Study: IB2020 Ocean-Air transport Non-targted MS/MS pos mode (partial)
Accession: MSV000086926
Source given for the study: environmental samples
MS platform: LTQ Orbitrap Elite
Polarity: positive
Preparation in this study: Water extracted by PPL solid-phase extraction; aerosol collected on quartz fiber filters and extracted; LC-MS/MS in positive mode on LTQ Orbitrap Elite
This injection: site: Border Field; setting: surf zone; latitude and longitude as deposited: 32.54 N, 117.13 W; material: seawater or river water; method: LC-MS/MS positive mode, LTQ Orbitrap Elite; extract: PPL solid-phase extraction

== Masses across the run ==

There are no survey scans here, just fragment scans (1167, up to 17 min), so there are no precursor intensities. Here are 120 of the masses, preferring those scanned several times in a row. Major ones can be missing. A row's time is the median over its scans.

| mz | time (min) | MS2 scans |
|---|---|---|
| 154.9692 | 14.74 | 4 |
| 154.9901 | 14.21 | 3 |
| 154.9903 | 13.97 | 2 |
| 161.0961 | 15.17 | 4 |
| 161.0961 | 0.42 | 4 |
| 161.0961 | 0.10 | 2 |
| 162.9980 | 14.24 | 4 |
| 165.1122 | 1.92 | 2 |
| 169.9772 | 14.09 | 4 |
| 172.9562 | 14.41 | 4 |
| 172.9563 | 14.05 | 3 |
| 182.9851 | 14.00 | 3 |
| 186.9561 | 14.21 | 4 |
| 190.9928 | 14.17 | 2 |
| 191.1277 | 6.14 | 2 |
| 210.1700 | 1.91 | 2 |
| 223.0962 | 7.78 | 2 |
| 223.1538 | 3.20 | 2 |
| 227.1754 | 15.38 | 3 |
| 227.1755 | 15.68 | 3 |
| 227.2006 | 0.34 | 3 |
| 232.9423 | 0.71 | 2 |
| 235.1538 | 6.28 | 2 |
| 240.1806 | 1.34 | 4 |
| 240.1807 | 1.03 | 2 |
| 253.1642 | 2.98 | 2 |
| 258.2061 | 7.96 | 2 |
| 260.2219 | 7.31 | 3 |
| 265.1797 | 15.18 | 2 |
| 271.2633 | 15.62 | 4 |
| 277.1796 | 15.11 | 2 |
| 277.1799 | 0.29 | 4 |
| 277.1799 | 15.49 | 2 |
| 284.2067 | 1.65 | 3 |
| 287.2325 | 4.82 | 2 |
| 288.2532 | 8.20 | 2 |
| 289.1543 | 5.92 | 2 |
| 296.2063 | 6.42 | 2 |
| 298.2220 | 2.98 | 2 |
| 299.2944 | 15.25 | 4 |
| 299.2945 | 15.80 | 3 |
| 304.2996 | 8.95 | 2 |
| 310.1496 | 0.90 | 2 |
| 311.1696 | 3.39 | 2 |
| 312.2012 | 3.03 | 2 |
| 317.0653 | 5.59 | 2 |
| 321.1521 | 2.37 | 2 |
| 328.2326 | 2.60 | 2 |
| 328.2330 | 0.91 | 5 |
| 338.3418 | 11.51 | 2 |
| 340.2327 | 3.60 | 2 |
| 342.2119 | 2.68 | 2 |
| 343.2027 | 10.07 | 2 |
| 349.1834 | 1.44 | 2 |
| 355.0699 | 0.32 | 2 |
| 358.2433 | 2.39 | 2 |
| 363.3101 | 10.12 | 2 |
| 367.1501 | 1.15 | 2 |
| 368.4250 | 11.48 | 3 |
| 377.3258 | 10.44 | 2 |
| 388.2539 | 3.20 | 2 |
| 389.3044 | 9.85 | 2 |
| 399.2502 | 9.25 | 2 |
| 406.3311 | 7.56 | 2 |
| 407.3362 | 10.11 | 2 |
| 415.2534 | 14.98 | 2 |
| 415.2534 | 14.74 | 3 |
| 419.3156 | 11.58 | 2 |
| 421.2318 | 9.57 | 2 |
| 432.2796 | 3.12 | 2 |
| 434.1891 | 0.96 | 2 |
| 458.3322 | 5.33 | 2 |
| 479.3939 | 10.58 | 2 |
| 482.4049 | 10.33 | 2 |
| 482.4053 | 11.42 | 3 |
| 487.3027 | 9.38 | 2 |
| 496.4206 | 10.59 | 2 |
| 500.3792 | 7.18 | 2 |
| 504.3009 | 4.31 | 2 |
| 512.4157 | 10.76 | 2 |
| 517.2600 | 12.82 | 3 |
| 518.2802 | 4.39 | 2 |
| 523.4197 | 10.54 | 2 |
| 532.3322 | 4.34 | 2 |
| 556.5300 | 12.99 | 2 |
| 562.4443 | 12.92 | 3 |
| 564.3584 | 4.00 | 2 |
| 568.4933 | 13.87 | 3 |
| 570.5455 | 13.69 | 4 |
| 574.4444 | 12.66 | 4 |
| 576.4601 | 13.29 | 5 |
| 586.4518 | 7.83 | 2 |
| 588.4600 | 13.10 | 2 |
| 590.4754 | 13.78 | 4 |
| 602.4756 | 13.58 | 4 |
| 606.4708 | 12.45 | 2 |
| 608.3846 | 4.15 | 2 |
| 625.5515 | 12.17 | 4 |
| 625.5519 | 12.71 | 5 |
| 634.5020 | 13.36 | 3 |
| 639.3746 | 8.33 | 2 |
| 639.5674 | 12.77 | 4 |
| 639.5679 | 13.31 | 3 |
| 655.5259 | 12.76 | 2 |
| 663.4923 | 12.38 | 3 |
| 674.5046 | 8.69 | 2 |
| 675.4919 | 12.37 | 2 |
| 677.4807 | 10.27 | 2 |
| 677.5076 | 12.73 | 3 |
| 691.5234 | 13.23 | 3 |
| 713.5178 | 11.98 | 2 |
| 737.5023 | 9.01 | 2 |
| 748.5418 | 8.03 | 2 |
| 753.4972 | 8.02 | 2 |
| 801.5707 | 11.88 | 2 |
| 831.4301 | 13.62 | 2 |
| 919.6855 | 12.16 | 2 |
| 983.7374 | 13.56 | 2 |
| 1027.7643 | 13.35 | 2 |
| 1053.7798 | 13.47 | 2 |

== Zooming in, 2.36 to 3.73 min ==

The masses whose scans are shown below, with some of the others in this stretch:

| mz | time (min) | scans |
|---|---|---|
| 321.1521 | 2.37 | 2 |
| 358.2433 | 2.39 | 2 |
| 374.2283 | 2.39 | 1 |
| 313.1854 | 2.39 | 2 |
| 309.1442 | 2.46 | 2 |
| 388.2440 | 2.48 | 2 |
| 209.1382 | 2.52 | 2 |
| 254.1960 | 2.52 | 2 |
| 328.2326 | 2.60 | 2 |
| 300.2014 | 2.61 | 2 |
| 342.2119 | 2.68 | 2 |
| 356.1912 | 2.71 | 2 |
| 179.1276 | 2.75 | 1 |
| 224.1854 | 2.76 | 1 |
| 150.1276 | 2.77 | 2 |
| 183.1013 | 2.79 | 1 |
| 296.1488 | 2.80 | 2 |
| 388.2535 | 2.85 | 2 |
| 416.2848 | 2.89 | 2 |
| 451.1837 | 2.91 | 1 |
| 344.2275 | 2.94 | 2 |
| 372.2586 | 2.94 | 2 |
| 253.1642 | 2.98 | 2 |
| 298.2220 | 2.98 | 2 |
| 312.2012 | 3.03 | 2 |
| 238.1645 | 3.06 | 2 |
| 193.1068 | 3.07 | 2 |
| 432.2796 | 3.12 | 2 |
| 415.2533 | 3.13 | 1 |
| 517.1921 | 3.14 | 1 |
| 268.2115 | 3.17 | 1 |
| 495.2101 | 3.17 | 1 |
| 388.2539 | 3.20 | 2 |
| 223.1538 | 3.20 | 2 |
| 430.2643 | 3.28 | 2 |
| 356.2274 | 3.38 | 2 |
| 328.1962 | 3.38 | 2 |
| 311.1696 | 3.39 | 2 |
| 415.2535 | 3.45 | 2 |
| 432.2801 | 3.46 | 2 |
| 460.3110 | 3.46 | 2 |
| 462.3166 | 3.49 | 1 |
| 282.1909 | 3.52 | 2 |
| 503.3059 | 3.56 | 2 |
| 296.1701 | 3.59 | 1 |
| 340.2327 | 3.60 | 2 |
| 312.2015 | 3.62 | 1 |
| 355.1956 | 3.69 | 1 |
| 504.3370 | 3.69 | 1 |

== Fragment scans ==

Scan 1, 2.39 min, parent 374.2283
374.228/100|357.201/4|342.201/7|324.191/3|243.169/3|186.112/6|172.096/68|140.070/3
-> Likely formula C17H31N3O6 ([M+H]+, ion C17H32N3O6+). Class: Carboxylic acids and derivatives.
Annotated peaks:
  374.228 = C17H32N3O6+ precursor
  357.201 = C17H29N2O6+ loss of NH3
  342.201 = C16H28N3O5+ loss of CH4O
  324.191 = C16H26N3O4+
  243.169 = C12H23N2O3+
  186.112 = C9H16NO3+
  172.096 = C8H14NO3+
Structure candidates for C17H31N3O6 [M+H]+, most likely first:
  COC(=O)CCC(=O)NCCCCNCCCNC(=O)CCC(=O)OC (in silico): 21%
  other: 79%

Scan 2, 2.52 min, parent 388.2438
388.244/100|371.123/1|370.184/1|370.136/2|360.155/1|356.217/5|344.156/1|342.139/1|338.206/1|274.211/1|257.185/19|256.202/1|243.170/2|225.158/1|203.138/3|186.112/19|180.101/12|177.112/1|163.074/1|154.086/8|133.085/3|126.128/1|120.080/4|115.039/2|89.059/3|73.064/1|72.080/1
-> Ion formula C18H34N3O6+; adduct and structure open.
Annotated peaks:
  388.244 = C18H34N3O6+ precursor
  356.217 = C17H30N3O5+ loss of CH4O
  338.206 = C17H28N3O4+
  274.211 = C13H28N3O3+
  257.185 = C13H25N2O3+
  225.158 = C12H21N2O2+
  203.138 = C9H19N2O3+
  186.112 = C9H16NO3+
  180.101 = C10H14NO2+
  154.086 = C8H12NO2+
  133.085 = C6H13O3+
  126.128 = C8H16N+
  120.080 = C8H10N+
  115.039 = C5H7O3+
  89.059 = C4H9O2+
  72.080 = C4H10N+

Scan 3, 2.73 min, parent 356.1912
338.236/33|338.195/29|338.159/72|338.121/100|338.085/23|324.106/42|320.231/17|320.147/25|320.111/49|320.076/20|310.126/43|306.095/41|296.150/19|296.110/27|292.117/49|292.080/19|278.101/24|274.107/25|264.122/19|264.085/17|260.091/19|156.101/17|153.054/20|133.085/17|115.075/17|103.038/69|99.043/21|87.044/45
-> Ion formula probably C14H30NO9+. This scan alone may not settle the call.

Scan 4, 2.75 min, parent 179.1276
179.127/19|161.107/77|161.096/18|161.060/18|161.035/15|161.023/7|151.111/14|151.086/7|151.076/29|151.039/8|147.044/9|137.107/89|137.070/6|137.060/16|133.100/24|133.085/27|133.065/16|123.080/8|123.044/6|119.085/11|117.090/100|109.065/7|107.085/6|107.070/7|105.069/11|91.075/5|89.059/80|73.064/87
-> Tentatively 2-[2-(2-Ethoxyethoxy)ethoxy]ethanol, CCOCCOCCOCCO or a related isomer (C8H18O4, [M+H]+).

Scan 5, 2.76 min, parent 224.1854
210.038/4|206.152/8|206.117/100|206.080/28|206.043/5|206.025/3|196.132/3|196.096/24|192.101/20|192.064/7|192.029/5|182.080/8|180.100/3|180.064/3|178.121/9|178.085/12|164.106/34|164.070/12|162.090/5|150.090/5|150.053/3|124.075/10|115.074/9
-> Not annotated.

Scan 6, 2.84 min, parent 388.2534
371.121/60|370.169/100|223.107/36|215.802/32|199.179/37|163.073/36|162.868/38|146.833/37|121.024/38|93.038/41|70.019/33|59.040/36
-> Ion formula probably C16H38NO9+. This scan alone may not settle the call.

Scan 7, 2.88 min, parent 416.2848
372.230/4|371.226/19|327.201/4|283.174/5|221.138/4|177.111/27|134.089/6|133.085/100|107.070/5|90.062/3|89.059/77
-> Likely formula C18H38O9 ([M+NH4]+, ion C18H42NO9+). Class: Organooxygen compounds.
Annotated peaks:
  371.226 = C16H35O9+ loss of C2H7N
  327.201 = C14H31O8+ loss of C4H11NO
  283.174 = C12H27O7+
  177.111 = C8H17O4+
  133.085 = C6H13O3+
  107.070 = C4H11O3+
  89.059 = C4H9O2+
Structure candidates for C18H38O9 [M+NH4]+, most likely first:
  3,6,9,12,15,18,21,24-octaoxahexacosan-1-ol, CCOCCOCCOCCOCCOCCOCCOCCOCCO: 41%
  other: 59%

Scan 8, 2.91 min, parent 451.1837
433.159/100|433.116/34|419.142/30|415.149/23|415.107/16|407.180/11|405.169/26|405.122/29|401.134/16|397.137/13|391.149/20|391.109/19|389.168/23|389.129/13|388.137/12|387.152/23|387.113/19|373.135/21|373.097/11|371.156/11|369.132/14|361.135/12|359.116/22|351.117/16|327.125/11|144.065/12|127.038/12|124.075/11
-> Mass differences fit C6H6 to 373.135. Low-mass fragments fit 144.065 C6H10NO3+, 127.038 C6H7O3+, 124.075 C7H10NO+.

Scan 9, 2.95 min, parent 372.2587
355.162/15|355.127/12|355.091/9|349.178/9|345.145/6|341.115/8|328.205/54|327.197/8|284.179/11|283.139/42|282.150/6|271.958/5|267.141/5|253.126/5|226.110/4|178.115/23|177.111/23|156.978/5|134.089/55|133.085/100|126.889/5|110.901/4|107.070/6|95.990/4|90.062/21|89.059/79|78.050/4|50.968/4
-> [M+NH4]+ of C16H34O8; best candidate, uncertain: CCOCCOCCOCCOCCOCCOCCOCCO. Much of the strong signal is not assigned to this ion.

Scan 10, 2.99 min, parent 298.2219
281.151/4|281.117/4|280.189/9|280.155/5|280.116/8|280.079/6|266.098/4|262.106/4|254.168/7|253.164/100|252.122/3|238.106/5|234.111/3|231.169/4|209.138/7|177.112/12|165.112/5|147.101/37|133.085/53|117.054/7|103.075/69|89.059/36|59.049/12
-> Ion formula probably C13H32NO6+.
Annotated peaks:
  253.164 = C11H25O6+ loss of C2H7N
  209.138 = C9H21O5+ loss of C4H11NO
  165.112 = C7H17O4+
  147.101 = C7H15O3+
  133.085 = C6H13O3+
  117.054 = C5H9O3+
  103.075 = C5H11O2+
  89.059 = C4H9O2+
  59.049 = C3H7O+

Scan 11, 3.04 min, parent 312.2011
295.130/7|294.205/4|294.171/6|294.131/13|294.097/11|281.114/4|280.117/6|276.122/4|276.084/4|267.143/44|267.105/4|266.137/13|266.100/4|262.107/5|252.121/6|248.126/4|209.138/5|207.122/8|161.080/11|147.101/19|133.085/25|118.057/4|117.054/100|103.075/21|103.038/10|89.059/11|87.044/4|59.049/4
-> Likely formula C13H26O7 ([M+NH4]+, ion C13H30NO7+).
Annotated peaks:
  267.143 = C11H23O7+ loss of C2H7N
  209.138 = C9H21O5+
  207.122 = C9H19O5+
  161.080 = C7H13O4+
  147.101 = C7H15O3+
  133.085 = C6H13O3+
  117.054 = C5H9O3+
  103.075 = C5H11O2+
  103.038 = C4H7O3+
  89.059 = C4H9O2+
Structure candidates for C13H26O7 [M+NH4]+, most likely first:
  CCOCCOCCOCCOCCOCC(=O)OC: 8%
  CCOC(=O)CCOCCOCCOCCOCCO: 7%
  other: 85%

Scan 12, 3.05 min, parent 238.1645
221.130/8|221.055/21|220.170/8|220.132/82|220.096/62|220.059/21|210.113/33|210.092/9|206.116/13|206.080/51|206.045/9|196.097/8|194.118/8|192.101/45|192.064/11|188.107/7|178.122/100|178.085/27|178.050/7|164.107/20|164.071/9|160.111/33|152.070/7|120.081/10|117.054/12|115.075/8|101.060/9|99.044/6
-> No annotation.

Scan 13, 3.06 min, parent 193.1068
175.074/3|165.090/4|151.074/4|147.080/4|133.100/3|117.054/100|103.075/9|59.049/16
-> Ranked ion formulas (unconfirmed): C8H17O5+, score 0.74. Top candidate: [M+H]+ of C8H16O5. Under C8H17O5+: peaks explained: 117.054 C5H9O3+, 103.075 C5H11O2+, 59.049 C3H7O+.

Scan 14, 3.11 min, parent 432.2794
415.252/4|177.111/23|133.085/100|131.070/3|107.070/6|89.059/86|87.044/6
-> [M+NH4]+ of C18H38O10, probably Nonaethylene glycol, OCCOCCOCCOCCOCCOCCOCCOCCOCCO. Class: Organooxygen compounds.
Annotated peaks:
  415.252 = C18H39O10+ loss of NH3
  177.111 = C8H17O4+
  133.085 = C6H13O3+
  107.070 = C4H11O3+
  89.059 = C4H9O2+
  87.044 = C4H7O2+
Structure candidates for C18H38O10 [M+NH4]+, most likely first:
  Nonaethylene glycol, OCCOCCOCCOCCOCCOCCOCCOCCOCCO: 88%
  other: 12%

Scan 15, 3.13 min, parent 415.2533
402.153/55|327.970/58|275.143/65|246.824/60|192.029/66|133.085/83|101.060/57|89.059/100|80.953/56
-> Comes out with scan 14, and together they fit one molecule, C18H38O10, as [M+NH4]+ there and [M+H]+ here. [M+H]+ of C18H38O10, probably Nonaethylene glycol, OCCOCCOCCOCCOCCOCCOCCOCCOCCO.

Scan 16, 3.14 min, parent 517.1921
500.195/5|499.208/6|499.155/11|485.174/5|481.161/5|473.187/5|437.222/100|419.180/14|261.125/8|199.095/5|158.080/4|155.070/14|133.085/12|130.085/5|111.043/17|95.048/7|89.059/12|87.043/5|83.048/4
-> Low-mass fragments fit 155.070 C8H11O3+, 133.085 C6H13O3+, 130.085 C6H12NO2+, 111.043 C6H7O2+, 89.059 C4H9O2+, 87.043 C4H7O2+.

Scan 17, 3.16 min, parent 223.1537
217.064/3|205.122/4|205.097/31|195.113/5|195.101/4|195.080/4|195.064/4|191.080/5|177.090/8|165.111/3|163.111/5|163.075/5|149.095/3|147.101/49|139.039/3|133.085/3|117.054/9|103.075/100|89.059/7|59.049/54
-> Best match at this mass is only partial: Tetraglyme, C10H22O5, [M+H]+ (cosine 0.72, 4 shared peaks). Ranked ion formulas (unconfirmed): C10H23O5+, score 0.89. Top candidate: [M+H]+ of C10H22O5. Under C10H23O5+: assigned ions: 147.101 C7H15O3+, 117.054 C5H9O3+, 103.075 C5H11O2+, 89.059 C4H9O2+, 59.049 C3H7O+.

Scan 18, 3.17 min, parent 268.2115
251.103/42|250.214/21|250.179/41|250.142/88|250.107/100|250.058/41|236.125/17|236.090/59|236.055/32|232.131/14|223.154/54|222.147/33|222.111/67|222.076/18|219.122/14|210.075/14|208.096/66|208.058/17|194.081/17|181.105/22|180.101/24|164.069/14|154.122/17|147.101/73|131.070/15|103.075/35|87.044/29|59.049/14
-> Ion formula probably C12H30NO5+. This scan alone may not settle the call.

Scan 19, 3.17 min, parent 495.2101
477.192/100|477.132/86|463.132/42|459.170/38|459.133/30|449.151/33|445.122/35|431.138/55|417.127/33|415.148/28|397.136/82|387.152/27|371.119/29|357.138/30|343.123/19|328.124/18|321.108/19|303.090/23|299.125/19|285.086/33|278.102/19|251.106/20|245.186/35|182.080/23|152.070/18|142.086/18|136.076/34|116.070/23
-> Low-mass fragments fit 152.070 C8H10NO2+, 142.086 C7H12NO2+, 136.076 C8H10NO+, 116.070 C5H10NO2+.

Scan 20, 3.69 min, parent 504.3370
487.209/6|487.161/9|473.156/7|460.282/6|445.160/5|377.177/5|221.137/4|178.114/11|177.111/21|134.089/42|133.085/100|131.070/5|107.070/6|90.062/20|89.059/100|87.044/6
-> Likely formula C22H46O11 ([M+NH4]+, ion C22H50NO11+). Class: Organooxygen compounds.
Annotated peaks:
  177.111 = C8H17O4+
  133.085 = C6H13O3+
  131.070 = C6H11O3+
  107.070 = C4H11O3+
  89.059 = C4H9O2+
  87.044 = C4H7O2+
Structure candidates for C22H46O11 [M+NH4]+, most likely first:
  CCOCCOCCOCCOCCOCCOCCOCCOCCOCCOCCO: 51%
  OCCOCCOCCOCCOCCCCOCCOCCOCCOCCOCCO: 9%
  other: 40%

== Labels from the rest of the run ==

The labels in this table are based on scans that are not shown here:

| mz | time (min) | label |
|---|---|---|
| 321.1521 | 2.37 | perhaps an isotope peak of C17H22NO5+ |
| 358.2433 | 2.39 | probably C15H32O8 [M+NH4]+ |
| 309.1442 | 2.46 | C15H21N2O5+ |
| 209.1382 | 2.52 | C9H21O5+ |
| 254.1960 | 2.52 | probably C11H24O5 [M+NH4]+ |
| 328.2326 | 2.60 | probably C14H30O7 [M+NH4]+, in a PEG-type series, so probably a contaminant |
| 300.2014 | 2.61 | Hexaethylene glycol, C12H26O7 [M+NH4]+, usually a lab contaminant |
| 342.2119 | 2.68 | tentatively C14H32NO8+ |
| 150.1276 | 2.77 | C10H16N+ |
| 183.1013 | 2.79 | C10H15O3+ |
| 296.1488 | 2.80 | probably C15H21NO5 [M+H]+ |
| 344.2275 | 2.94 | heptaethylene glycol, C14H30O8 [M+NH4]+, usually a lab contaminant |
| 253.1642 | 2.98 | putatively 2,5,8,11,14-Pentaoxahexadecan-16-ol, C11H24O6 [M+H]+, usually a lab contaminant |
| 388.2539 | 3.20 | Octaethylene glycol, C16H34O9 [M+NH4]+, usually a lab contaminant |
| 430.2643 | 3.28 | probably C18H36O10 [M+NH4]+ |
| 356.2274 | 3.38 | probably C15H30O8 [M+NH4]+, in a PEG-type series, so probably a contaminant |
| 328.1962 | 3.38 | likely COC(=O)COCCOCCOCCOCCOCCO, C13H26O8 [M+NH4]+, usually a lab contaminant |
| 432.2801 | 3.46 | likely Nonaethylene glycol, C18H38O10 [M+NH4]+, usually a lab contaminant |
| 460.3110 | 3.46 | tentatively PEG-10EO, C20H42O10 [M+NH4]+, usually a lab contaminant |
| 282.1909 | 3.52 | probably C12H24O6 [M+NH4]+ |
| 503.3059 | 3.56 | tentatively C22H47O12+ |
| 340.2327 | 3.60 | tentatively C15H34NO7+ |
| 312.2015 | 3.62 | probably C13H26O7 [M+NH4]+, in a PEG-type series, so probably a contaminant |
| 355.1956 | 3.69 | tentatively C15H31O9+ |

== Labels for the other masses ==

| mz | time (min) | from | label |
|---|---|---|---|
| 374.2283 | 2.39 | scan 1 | probably C17H31N3O6 [M+H]+ |
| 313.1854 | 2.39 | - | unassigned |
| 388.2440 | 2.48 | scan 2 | C18H34N3O6+ |
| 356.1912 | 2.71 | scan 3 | tentatively C14H30NO9+ |
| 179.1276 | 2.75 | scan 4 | tentatively 2-[2-(2-Ethoxyethoxy)ethoxy]ethanol or an isomer, C8H18O4 [M+H]+, usually a lab contaminant |
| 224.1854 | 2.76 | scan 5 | unassigned |
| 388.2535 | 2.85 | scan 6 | tentatively C16H38NO9+, in a PEG-type series, so probably a contaminant |
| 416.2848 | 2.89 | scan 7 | probably C18H38O9 [M+NH4]+, in a PEG-type series, so probably a contaminant |
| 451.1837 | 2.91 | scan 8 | unassigned |
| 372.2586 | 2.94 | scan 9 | tentatively CCOCCOCCOCCOCCOCCOCCOCCO, C16H34O8 [M+NH4]+ (the spectrum may be mixed), usually a lab contaminant |
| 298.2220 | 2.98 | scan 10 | tentatively C13H32NO6+ |
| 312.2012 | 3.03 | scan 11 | probably C13H26O7 [M+NH4]+, in a PEG-type series, so probably a contaminant |
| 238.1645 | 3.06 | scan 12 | unassigned |
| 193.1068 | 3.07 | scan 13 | unassigned |
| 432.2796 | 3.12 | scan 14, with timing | probably [M+NH4]+ of the molecule that gives 415.2533 (likely Nonaethylene glycol), usually a lab contaminant |
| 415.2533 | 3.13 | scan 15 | likely Nonaethylene glycol, C18H38O10 [M+H]+, usually a lab contaminant |
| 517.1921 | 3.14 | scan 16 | unassigned |
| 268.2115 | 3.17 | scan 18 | tentatively C12H30NO5+ |
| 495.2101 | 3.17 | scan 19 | unassigned |
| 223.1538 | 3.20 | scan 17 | unassigned |
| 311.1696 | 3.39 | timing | probably [M+H]+ of the molecule that gives 328.1962 (likely COC(=O)COCCOCCOCCOCCOCCO), usually a lab contaminant |
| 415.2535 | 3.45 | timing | probably [M+H]+ of the molecule that gives 432.2801 (likely Nonaethylene glycol), usually a lab contaminant |
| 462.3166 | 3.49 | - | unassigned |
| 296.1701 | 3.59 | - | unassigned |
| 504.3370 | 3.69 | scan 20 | probably C22H46O11 [M+NH4]+, in a PEG-type series, so probably a contaminant |

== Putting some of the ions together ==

- At 3.13 min, 2 masses probably come from one molecule, likely Nonaethylene glycol (C18H38O10), usually a lab contaminant: 415.2533 [M+H]+ and 432.2796 [M+NH4]+.
- At 3.38 min, 2 masses probably come from one molecule, likely COC(=O)COCCOCCOCCOCCOCCO (C13H26O8), usually a lab contaminant: 328.1962 [M+NH4]+ and 311.1696 [M+H]+.
- At 3.46 min, 2 masses probably come from one molecule, likely Nonaethylene glycol (C18H38O10), usually a lab contaminant: 432.2801 [M+NH4]+ and 415.2535 [M+H]+.